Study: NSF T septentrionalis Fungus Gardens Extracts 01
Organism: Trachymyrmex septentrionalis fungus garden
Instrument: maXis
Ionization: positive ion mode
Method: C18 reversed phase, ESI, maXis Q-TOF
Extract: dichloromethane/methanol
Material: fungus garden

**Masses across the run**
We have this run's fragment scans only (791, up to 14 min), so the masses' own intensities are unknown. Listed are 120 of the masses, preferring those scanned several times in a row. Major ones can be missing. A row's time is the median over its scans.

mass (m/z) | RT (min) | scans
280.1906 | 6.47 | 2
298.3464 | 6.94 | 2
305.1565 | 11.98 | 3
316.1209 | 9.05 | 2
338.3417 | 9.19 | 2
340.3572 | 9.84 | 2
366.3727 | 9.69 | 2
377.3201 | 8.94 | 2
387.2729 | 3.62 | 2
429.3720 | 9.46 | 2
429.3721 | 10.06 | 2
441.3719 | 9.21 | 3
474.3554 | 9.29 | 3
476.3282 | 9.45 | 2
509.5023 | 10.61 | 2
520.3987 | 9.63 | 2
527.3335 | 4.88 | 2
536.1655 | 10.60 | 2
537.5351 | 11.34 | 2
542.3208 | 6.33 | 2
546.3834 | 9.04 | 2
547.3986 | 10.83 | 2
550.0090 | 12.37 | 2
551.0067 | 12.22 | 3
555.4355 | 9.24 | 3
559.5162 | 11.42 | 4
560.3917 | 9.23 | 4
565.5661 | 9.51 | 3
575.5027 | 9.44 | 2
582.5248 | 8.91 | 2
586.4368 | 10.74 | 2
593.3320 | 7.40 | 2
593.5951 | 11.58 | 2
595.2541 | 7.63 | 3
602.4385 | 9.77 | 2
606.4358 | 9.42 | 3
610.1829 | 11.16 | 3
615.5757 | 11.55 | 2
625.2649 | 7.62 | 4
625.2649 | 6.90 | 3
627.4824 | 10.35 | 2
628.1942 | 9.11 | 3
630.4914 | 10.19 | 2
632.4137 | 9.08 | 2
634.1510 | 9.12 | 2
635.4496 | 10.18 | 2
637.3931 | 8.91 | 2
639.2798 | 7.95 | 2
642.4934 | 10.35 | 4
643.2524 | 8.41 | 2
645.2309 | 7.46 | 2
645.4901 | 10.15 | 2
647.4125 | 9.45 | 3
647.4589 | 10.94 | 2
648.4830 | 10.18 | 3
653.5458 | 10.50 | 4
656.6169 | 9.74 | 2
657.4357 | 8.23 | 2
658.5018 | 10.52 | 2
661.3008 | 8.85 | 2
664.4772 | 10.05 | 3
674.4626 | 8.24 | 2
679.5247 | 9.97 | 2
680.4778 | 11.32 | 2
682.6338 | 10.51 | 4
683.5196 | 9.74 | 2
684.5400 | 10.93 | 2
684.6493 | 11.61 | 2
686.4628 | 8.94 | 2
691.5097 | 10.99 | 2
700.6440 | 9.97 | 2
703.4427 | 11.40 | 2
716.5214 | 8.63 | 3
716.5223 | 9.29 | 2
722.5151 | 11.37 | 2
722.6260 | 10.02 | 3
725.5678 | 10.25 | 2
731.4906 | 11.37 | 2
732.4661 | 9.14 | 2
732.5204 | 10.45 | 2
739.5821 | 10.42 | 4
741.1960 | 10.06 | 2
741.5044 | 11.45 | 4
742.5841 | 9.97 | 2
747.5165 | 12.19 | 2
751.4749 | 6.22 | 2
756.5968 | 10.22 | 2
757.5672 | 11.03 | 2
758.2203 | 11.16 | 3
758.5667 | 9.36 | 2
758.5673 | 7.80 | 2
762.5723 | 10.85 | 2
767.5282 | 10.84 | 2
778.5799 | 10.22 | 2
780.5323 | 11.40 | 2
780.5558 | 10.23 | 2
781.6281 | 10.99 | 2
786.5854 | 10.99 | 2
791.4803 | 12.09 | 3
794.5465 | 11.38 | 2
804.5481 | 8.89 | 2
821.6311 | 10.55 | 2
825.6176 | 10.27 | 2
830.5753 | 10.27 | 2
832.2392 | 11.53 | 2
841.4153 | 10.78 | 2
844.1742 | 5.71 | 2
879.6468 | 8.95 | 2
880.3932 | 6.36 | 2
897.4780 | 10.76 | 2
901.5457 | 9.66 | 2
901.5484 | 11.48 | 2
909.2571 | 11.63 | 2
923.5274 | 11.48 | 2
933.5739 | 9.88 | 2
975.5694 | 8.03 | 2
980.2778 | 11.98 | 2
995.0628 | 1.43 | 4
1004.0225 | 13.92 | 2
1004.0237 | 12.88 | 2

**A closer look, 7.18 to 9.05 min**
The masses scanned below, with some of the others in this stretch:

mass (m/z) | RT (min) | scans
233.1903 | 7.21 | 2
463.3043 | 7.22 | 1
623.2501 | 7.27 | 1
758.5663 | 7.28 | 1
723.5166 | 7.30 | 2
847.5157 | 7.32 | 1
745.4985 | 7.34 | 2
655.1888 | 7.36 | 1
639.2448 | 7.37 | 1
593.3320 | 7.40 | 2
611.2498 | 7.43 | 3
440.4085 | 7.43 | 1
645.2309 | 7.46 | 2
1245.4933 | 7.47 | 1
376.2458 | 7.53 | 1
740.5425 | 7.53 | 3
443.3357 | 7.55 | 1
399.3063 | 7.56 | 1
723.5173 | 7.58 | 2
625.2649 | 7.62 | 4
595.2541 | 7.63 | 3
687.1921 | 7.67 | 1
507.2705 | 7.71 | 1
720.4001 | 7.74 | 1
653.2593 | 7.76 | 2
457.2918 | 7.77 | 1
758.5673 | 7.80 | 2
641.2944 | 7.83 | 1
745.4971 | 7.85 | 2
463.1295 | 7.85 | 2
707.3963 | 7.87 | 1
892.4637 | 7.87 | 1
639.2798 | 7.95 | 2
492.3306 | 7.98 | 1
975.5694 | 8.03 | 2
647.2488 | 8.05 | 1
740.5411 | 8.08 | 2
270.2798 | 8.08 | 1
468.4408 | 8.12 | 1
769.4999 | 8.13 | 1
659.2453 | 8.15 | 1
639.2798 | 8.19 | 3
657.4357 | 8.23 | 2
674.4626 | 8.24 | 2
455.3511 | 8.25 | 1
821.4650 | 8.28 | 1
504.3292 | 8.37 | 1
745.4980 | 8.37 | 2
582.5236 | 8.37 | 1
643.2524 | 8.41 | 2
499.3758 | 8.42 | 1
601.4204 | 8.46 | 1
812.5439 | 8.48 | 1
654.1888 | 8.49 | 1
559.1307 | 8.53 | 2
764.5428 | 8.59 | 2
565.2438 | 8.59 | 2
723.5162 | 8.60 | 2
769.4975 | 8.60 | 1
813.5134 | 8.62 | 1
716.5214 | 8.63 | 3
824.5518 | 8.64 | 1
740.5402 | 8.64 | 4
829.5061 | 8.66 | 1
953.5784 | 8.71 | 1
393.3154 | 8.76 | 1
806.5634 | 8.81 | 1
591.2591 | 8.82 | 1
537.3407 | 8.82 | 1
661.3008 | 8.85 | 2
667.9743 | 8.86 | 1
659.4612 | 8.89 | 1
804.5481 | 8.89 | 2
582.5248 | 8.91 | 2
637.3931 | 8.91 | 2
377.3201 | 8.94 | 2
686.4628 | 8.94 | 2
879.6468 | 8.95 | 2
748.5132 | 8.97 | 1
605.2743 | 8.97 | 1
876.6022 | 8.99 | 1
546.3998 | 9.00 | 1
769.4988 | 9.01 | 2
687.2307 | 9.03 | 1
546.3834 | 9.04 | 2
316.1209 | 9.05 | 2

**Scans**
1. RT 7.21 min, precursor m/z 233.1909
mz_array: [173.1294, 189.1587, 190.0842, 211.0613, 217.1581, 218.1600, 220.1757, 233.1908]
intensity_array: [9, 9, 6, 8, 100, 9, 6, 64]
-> The ion is C16H25O+. A better scan would help confirm this.
Annotated peaks:
  233.1908: C16H25O+ precursor
  217.1581: C15H21O+ (loss of CH4)

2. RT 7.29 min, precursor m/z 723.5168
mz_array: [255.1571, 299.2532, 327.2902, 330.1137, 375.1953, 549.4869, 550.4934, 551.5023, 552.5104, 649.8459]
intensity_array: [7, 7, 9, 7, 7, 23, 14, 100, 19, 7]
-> Likely formula C38H75O10P ([M+H]+, ion C38H76O10P+). Class: Glycerophospholipids.
Annotated peaks:
  551.5023: C35H67O4+
  549.4869: C35H65O4+
  327.2902: C20H39O3+

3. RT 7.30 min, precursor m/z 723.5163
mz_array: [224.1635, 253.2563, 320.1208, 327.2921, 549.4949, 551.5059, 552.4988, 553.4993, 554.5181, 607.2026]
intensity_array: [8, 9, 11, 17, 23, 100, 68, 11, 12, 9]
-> The ion is C38H76O10P+. A better scan would help confirm this.

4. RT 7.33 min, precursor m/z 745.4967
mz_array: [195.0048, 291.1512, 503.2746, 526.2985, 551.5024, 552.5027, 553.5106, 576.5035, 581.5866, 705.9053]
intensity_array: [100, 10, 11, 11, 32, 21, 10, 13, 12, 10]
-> Tentative composition C38H75NaO10P+.
Annotated peaks:
  503.2746: C23H45NaO8P+

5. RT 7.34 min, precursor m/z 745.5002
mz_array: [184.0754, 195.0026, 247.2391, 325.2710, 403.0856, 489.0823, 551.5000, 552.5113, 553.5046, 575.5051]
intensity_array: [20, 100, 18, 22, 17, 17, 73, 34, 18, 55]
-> Tentative composition C38H75NaO10P+.
Annotated peaks:
  575.5051: C37H67O4+
  551.5000: C33H68NaO4+
  325.2710: C18H38NaO3+
  195.0026: C3H9NaO6P+

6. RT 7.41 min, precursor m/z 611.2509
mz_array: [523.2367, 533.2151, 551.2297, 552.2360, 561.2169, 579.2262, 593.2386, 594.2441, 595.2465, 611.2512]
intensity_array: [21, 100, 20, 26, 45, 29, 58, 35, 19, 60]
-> Tentative composition C34H35N4O7+. Class: Tetrapyrroles and derivatives.
Annotated peaks:
  594.2441: C34H34N4O6+•
  593.2386: C34H33N4O6+ (loss of H2O)
  551.2297: C32H31N4O5+ (loss of C2H4O2)
  533.2151: C29H31N3O7+•
  523.2367: C33H33NO5+•
Ranked candidates for C34H34N4O7 [M+H]+:
  0.09 C=Cc1c(C)c2cc3[nH]c(cc4nc(cc5nc(cc1[nH]2)C(C(O)O)=C5CCC(=O)O)C(CCC(=O)O)=C4C)c(CO)c3C=C
  0.06 C=CC1=C(CO)c2cc3[nH]c(cc4nc(cc5[nH]c(cc1n2)c(C)c5C=C)C(C(O)O)=C4CCC(=O)O)c(CCC(=O)O)c3C
  0.85 not listed

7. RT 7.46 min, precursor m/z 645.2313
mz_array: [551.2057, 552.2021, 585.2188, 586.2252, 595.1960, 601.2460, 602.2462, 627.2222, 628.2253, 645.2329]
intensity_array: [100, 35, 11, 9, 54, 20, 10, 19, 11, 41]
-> Tentative composition C35H34N4NaO7+. Another ion of the same compound would help confirm this.
Annotated peaks:
  645.2329: C35H34N4NaO7+ precursor
  627.2222: C35H32N4NaO6+ (loss of H2O)
  552.2021: C33H30NO7+ (loss of C2H4N3Na)

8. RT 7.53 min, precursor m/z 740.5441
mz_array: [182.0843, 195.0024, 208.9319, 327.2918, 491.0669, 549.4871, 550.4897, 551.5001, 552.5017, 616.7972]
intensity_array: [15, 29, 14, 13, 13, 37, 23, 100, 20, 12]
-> phosphatidylglycerol (or its isomer BMP); PG 32:0; C38H75O10P; [M+NH4]+.
Annotated peaks:
  549.4871: C35H65O4+
  327.2918: C23H37N+•

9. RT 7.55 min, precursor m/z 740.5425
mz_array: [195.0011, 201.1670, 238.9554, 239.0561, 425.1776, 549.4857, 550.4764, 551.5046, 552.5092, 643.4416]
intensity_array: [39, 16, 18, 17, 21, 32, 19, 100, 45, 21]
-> Tentative composition C38H79NO10P+.

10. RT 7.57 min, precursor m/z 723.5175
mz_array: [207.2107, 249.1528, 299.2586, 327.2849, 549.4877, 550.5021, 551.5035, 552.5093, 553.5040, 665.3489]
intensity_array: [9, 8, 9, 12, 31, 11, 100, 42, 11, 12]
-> Likely formula C38H75O10P ([M+H]+, ion C38H76O10P+). Class: Glycerophospholipids.
Annotated peaks:
  551.5035: C35H67O4+
  549.4877: C35H65O4+
  299.2586: C18H35O3+
  207.2107: C15H27+

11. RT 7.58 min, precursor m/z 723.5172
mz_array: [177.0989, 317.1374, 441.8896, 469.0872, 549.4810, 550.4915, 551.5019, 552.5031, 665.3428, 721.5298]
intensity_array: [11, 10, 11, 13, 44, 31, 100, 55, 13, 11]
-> Tentative composition C38H76O10P+.
Annotated peaks:
  551.5019: C35H67O4+
  317.1374: C18H21O5+

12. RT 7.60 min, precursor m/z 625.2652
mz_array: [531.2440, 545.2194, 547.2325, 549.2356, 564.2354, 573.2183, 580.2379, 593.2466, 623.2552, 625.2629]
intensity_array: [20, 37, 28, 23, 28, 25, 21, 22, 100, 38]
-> Tentative composition C35H37N4O7+.

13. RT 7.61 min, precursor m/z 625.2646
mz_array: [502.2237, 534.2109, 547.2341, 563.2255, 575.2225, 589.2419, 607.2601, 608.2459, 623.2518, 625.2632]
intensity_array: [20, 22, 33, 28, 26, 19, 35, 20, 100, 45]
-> The ion is C35H37N4O7+.

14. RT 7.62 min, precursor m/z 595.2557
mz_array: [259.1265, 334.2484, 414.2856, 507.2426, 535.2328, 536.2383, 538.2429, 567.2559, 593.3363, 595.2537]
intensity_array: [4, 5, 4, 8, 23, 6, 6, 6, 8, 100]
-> Tentative composition C34H35N4O6+. A better scan would help confirm this.

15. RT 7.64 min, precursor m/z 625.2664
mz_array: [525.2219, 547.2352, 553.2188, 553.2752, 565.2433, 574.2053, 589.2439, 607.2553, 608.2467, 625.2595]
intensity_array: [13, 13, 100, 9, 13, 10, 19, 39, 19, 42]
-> Tentative composition C35H37N4O7+. Class: Tetrapyrroles and derivatives.
Annotated peaks:
  625.2595: C35H37N4O7+ precursor
  607.2553: C35H35N4O6+ (loss of H2O)
  589.2439: C35H33N4O5+ (loss of 2 H2O)
  565.2433: C33H33N4O5+ (loss of C2H4O2)
  553.2188: C32H31N3O6+•
  547.2352: C33H31N4O4+ (loss of C2H6O3)

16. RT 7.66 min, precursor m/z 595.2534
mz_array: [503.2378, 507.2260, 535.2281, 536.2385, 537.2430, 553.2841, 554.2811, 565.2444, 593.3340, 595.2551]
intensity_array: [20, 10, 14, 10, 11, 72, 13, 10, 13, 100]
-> Tentative composition C34H35N4O6+. A better scan would help confirm this.

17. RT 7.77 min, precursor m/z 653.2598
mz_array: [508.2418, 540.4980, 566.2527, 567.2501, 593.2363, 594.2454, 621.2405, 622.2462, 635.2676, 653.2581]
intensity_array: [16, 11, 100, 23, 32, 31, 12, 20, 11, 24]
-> Tentative composition C36H37N4O8+. Another ion of the same compound would help confirm this.
Annotated peaks:
  653.2581: C36H37N4O8+ precursor
  593.2363: C34H33N4O6+ (loss of C2H4O2)
  567.2501: C34H35N2O6+ (loss of C2H2N2O2)
  566.2527: C35H36NO6+ (loss of CHN3O2)

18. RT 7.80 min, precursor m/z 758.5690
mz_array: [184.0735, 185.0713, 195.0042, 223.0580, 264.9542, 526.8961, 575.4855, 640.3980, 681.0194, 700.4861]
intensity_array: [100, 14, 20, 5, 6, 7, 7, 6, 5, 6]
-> Lipid: PC 34:2 (C42H80NO8P, [M+H]+).
Annotated peaks:
  195.0042: C5H8O6P+
  184.0735: C5H15NO4P+

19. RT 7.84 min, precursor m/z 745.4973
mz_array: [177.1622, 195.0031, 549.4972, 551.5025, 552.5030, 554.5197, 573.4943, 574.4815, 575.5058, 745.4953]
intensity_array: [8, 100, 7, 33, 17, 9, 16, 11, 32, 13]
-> Likely formula C38H75O10P ([M+Na]+, ion C38H75NaO10P+).
Annotated peaks:
  745.4953: C38H75NaO10P+ precursor
  195.0031: C3H9NaO6P+

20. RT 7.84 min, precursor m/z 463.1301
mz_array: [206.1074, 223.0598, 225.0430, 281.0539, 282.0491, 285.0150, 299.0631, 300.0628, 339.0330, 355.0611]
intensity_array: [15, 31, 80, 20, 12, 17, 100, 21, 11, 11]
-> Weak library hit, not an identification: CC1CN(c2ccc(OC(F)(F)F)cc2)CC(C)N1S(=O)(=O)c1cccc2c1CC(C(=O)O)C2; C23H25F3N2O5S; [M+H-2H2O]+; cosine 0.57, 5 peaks.

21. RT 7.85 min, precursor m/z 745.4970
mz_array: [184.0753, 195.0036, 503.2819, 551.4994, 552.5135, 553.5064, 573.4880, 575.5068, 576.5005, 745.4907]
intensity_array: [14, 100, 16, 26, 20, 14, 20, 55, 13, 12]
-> Likely formula C38H75O10P ([M+Na]+, ion C38H75NaO10P+). Class: Glycerophospholipids.
Annotated peaks:
  745.4907: C38H75NaO10P+ precursor
  573.4880: C37H65O4+
  551.4994: C33H68NaO4+
  195.0036: C3H9NaO6P+

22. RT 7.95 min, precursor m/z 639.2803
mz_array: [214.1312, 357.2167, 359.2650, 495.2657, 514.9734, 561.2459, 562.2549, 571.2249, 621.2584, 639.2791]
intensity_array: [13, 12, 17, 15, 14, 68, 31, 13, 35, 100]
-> Tentative composition C36H39N4O7+. A better scan would help confirm this.
Annotated peaks:
  639.2791: C36H39N4O7+ precursor
  562.2549: C31H36N3O7+ (loss of C5H3N)
  561.2459: C31H35N3O7+•
  357.2167: C21H29N2O3+

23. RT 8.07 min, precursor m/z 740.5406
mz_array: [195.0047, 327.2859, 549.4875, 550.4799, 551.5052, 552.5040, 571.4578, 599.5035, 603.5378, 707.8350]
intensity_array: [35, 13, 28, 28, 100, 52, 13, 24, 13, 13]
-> Tentative composition C38H79NO10P+. Class: Glycerophospholipids.
Annotated peaks:
  571.4578: C33H63O7+
  551.5052: C35H67O4+
  549.4875: C35H65O4+
  195.0047: C5H8O6P+

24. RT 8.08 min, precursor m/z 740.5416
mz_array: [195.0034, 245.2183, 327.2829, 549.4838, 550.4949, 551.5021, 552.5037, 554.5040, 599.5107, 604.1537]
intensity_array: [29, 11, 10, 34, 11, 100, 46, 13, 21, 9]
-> Tentative composition C38H79NO10P+. Class: Glycerophospholipids.
Annotated peaks:
  551.5021: C35H67O4+
  550.4949: C31H69NO4P+

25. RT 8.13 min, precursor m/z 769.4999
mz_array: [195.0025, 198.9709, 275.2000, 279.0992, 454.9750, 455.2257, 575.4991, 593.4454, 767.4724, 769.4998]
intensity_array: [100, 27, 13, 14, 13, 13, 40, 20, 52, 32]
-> Tentative composition C40H75NaO10P+.
Annotated peaks:
  769.4998: C40H75NaO10P+ precursor
  575.4991: C35H68NaO4+
  275.2000: C18H27O2+
  195.0025: C3H9NaO6P+

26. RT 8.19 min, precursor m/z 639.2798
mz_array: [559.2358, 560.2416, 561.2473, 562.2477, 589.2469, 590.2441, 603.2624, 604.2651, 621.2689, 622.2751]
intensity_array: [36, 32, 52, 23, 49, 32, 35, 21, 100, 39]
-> Tentative composition C36H39N4O7+.
Annotated peaks:
  621.2689: C36H37N4O6+ (loss of H2O)
  604.2651: C36H36N4O5+•
  603.2624: C36H35N4O5+ (loss of 2 H2O)
  589.2469: C35H33N4O5+
  561.2473: C34H33N4O4+ (loss of C2H6O3)
  559.2358: C34H31N4O4+
Ranked candidates for C36H38N4O7 [M+H]+:
  0.07 C=Cc1c2[nH]c(c1C)C=C1NC(=C3c4[nH]c(c(CO)c4C(=O)C3C(=O)OC)C=c3[nH]c(c(C=O)c3CC)=C2)C(CCC(=O)OC)C1C
  0.05 CCC1=C(C=O)c2cc3[nH]c(c(C)c4nc(c5c6[nH]c(cc1n2)c(CC)c6C(=O)C5)C(CCC(=O)OC)C4C)c(C(=O)O)c3C(C)O (in silico)
  0.88 not listed

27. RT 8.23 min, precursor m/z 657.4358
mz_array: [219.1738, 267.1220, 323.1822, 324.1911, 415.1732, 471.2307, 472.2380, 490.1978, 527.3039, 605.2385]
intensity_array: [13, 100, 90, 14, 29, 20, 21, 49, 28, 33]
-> [M+H]+ of C39H60O8; best candidate, uncertain: CC(C)(C)c1cc(CCC(=O)OCC(CO)(CO)COC(=O)CCc2cc(C(C)(C)C)c(O)c(C(C)(C)C)c2)cc(C(C)(C)C)c1O.

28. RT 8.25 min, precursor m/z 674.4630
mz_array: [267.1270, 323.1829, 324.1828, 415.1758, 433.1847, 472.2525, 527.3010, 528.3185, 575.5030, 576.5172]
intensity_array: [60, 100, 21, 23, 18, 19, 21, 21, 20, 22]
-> Comes out with scan 27, and the two masses fit one molecule, C39H60O8, as [M+H]+ there and [M+NH4]+ here. The ion is then C39H64NO8+.

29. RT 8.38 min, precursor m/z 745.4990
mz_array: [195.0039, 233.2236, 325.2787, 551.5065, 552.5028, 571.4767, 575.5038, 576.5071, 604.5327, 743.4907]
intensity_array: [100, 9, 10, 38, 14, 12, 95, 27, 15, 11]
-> The ion is C38H75NaO10P+.

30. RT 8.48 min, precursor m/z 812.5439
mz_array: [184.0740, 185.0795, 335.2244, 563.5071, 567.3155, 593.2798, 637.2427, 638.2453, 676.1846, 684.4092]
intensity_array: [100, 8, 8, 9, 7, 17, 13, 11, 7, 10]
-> Probably PC 36:5;O2, C44H78NO10P, as [M+H]+.
Annotated peaks:
  184.0740: C5H15NO4P+

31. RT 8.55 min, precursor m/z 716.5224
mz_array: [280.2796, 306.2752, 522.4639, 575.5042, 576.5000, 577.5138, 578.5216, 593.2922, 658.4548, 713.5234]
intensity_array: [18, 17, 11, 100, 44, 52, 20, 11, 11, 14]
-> Lipid: PE 34:2 (C39H74NO8P, [M+H]+).
Annotated peaks:
  658.4548: C36H67O8P+•
  576.5000: C36H66NO4+
  575.5042: C37H67O4+

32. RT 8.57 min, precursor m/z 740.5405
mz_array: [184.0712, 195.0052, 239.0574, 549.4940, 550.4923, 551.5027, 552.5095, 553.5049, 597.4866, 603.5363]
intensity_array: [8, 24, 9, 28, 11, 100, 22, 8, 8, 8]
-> [M+NH4]+ of PG 32:0, C38H75O10P (rule-based lipid annotation).
Annotated peaks:
  597.4866: C32H70O7P+
  551.5027: C35H67O4+
  195.0052: C5H8O6P+

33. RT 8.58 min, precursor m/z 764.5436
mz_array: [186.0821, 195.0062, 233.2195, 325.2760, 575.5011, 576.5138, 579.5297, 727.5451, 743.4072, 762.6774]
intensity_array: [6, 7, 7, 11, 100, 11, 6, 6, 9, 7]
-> Fragments are those of a phosphatidylglycerol (or its isomer BMP). Mass fits PG 34:2, C40H75O10P, as [M+NH4]+. Sum composition; the individual chains are not resolved.
Annotated peaks:
  576.5138: C33H71NO4P+
  575.5011: C37H67O4+
  325.2760: C23H35N+•

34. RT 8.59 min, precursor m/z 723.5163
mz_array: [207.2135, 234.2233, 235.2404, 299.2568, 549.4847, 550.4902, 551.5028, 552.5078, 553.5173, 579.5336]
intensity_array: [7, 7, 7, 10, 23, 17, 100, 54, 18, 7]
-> Likely formula C38H75O10P ([M+H]+, ion C38H76O10P+).
Annotated peaks:
  579.5336: C37H71O4+
  553.5173: C35H69O4+
  551.5028: C35H67O4+
  549.4847: C35H65O4+
  299.2568: C18H35O3+

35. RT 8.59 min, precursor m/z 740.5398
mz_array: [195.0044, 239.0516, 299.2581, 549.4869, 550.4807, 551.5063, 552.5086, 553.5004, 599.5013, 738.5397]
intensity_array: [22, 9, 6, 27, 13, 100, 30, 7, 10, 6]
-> [M+NH4]+ of PG 32:0, C38H75O10P (rule-based lipid annotation).
Annotated peaks:
  549.4869: C35H65O4+
  299.2581: C18H35O3+
  195.0044: C5H8O6P+

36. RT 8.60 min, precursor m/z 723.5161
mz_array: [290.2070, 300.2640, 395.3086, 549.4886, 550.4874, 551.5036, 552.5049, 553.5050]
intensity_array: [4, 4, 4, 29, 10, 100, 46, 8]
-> Likely formula C38H75O10P ([M+H]+, ion C38H76O10P+). Class: Glycerophospholipids.
Annotated peaks:
  551.5036: C35H67O4+
  549.4886: C35H65O4+

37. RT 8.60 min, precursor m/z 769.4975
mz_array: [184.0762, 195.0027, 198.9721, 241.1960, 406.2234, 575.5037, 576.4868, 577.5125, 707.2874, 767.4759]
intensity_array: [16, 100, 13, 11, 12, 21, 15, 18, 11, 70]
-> Tentative composition C40H75NaO10P+.
Annotated peaks:
  575.5037: C37H67O4+
  406.2234: C21H36NaO4P+•
  241.1960: C18H25+
  195.0027: C3H9NaO6P+

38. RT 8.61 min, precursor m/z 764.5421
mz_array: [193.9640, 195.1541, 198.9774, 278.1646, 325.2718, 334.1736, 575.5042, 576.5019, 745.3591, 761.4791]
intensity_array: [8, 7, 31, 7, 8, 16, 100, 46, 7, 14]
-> Lipid: PG 34:2 (C40H75O10P, [M+NH4]+).
Annotated peaks:
  575.5042: C37H67O4+

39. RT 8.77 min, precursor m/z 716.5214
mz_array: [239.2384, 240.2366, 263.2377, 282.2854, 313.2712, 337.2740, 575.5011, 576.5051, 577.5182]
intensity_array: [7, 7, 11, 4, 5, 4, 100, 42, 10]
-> phosphatidylethanolamine; PE 34:2; C39H74NO8P; [M+H]+. Only the total of carbons and double bonds is known.
Annotated peaks:
  577.5182: C37H69O4+
  575.5011: C37H67O4+
  337.2740: C21H37O3+
  263.2377: C18H31O+

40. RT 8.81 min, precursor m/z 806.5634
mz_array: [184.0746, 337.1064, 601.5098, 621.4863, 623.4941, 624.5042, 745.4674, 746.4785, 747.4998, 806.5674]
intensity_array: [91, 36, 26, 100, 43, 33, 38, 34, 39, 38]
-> Tentative composition C44H82NNaO8P+. A better scan would help confirm this.

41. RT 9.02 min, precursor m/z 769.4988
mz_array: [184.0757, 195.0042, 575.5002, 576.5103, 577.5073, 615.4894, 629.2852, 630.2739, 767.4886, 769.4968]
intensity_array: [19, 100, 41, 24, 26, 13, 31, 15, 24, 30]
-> Tentative composition C40H75NaO10P+.

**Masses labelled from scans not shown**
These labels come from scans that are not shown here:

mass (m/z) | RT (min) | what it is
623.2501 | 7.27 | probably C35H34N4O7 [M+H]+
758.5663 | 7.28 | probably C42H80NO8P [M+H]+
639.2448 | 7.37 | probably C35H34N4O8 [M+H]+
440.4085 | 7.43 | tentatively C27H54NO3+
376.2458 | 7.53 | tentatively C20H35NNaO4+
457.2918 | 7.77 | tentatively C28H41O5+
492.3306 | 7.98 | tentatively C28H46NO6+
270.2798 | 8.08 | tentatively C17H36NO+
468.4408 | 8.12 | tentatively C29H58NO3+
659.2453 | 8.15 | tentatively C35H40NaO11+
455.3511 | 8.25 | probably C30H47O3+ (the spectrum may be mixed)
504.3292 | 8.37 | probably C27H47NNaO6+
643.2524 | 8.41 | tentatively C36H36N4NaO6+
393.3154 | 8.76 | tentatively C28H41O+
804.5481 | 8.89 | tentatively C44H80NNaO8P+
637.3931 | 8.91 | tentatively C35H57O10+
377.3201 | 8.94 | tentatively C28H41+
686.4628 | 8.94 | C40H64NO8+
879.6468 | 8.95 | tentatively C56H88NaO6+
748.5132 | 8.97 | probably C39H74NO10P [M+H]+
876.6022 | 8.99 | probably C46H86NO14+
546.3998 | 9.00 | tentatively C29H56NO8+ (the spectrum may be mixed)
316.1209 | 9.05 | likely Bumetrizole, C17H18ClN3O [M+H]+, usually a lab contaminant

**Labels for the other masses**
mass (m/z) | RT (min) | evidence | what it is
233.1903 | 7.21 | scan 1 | probably C16H25O+
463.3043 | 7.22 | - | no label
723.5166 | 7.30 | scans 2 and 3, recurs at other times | probably C38H75O10P [M+H]+ (perhaps background, or a peak's tail)
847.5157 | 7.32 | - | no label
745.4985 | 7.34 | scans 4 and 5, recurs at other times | tentatively C38H75NaO10P+ (perhaps background, or a peak's tail)
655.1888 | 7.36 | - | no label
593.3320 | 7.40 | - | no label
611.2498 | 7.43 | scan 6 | tentatively C34H35N4O7+
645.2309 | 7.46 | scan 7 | tentatively C35H34N4NaO7+
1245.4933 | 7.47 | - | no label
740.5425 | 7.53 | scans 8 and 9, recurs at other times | PG 32:0 or its isomer BMP, C38H75O10P [M+NH4]+ (perhaps background, or a peak's tail)
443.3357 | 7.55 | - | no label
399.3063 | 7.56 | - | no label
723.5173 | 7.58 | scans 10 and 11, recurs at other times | probably C38H75O10P [M+H]+ (perhaps background, or a peak's tail)
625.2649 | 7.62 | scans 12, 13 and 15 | tentatively C35H37N4O7+
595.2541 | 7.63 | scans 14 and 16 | tentatively C34H35N4O6+
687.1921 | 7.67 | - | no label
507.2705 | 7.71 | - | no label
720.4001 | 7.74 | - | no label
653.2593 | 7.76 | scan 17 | tentatively C36H37N4O8+
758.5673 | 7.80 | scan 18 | PC 34:2, C42H80NO8P [M+H]+
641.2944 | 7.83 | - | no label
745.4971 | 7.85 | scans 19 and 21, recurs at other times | probably C38H75O10P [M+Na]+ (perhaps background, or a peak's tail)
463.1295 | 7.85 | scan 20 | no label
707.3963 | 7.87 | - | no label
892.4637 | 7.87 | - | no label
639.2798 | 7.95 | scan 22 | tentatively C36H39N4O7+
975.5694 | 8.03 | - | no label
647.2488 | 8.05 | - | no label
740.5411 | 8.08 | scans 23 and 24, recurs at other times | tentatively C38H79NO10P+ (perhaps background, or a peak's tail)
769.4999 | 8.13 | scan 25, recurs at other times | tentatively C40H75NaO10P+ (perhaps background, or a peak's tail)
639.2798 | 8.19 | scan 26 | tentatively C36H39N4O7+
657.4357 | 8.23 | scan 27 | tentatively CC(C)(C)c1cc(CCC(=O)OCC(CO)(CO)COC(=O)CCc2cc(C(C)(C)C)c(O)c(C(C)(C)C)c2)cc(C(C)(C)C)c1O, C39H60O8 [M+H]+, usually a lab contaminant
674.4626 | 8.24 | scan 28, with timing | probably [M+NH4]+ of the molecule that gives 657.4357 (C39H60O8), usually a lab contaminant
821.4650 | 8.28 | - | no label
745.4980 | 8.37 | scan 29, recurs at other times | probably C38H75NaO10P+ (perhaps background, or a peak's tail)
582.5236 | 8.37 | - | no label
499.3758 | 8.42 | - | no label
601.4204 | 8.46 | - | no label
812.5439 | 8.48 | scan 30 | likely PC 36:5;O2, C44H78NO10P [M+H]+
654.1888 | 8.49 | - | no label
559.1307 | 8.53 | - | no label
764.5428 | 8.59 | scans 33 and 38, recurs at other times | PG 34:2 or its isomer BMP, C40H75O10P [M+NH4]+ (perhaps background, or a peak's tail)
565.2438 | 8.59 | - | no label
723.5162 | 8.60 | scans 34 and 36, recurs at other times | probably C38H75O10P [M+H]+ (perhaps background, or a peak's tail)
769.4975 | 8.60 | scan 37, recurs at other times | tentatively C40H75NaO10P+ (perhaps background, or a peak's tail)
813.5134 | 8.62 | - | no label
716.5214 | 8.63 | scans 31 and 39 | PE 34:2, C39H74NO8P [M+H]+
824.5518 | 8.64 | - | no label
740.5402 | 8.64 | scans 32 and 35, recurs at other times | PG 32:0 or its isomer BMP, C38H75O10P [M+NH4]+ (perhaps background, or a peak's tail)
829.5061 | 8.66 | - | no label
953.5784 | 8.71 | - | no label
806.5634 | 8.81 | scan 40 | tentatively C44H82NNaO8P+
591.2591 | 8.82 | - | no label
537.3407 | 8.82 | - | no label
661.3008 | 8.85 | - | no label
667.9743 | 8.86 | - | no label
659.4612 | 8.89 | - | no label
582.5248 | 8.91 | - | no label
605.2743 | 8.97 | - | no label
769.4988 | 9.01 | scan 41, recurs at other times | tentatively C40H75NaO10P+ (perhaps background, or a peak's tail)
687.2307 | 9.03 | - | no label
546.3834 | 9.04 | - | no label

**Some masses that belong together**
- At 8.23 min, 2 masses probably come from one molecule, tentatively CC(C)(C)c1cc(CCC(=O)OCC(CO)(CO)COC(=O)CCc2cc(C(C)(C)C)c(O)c(C(C)(C)C)c2)cc(C(C)(C)C)c1O (C39H60O8), usually a lab contaminant: 657.4357 [M+H]+ and 674.4626 [M+NH4]+.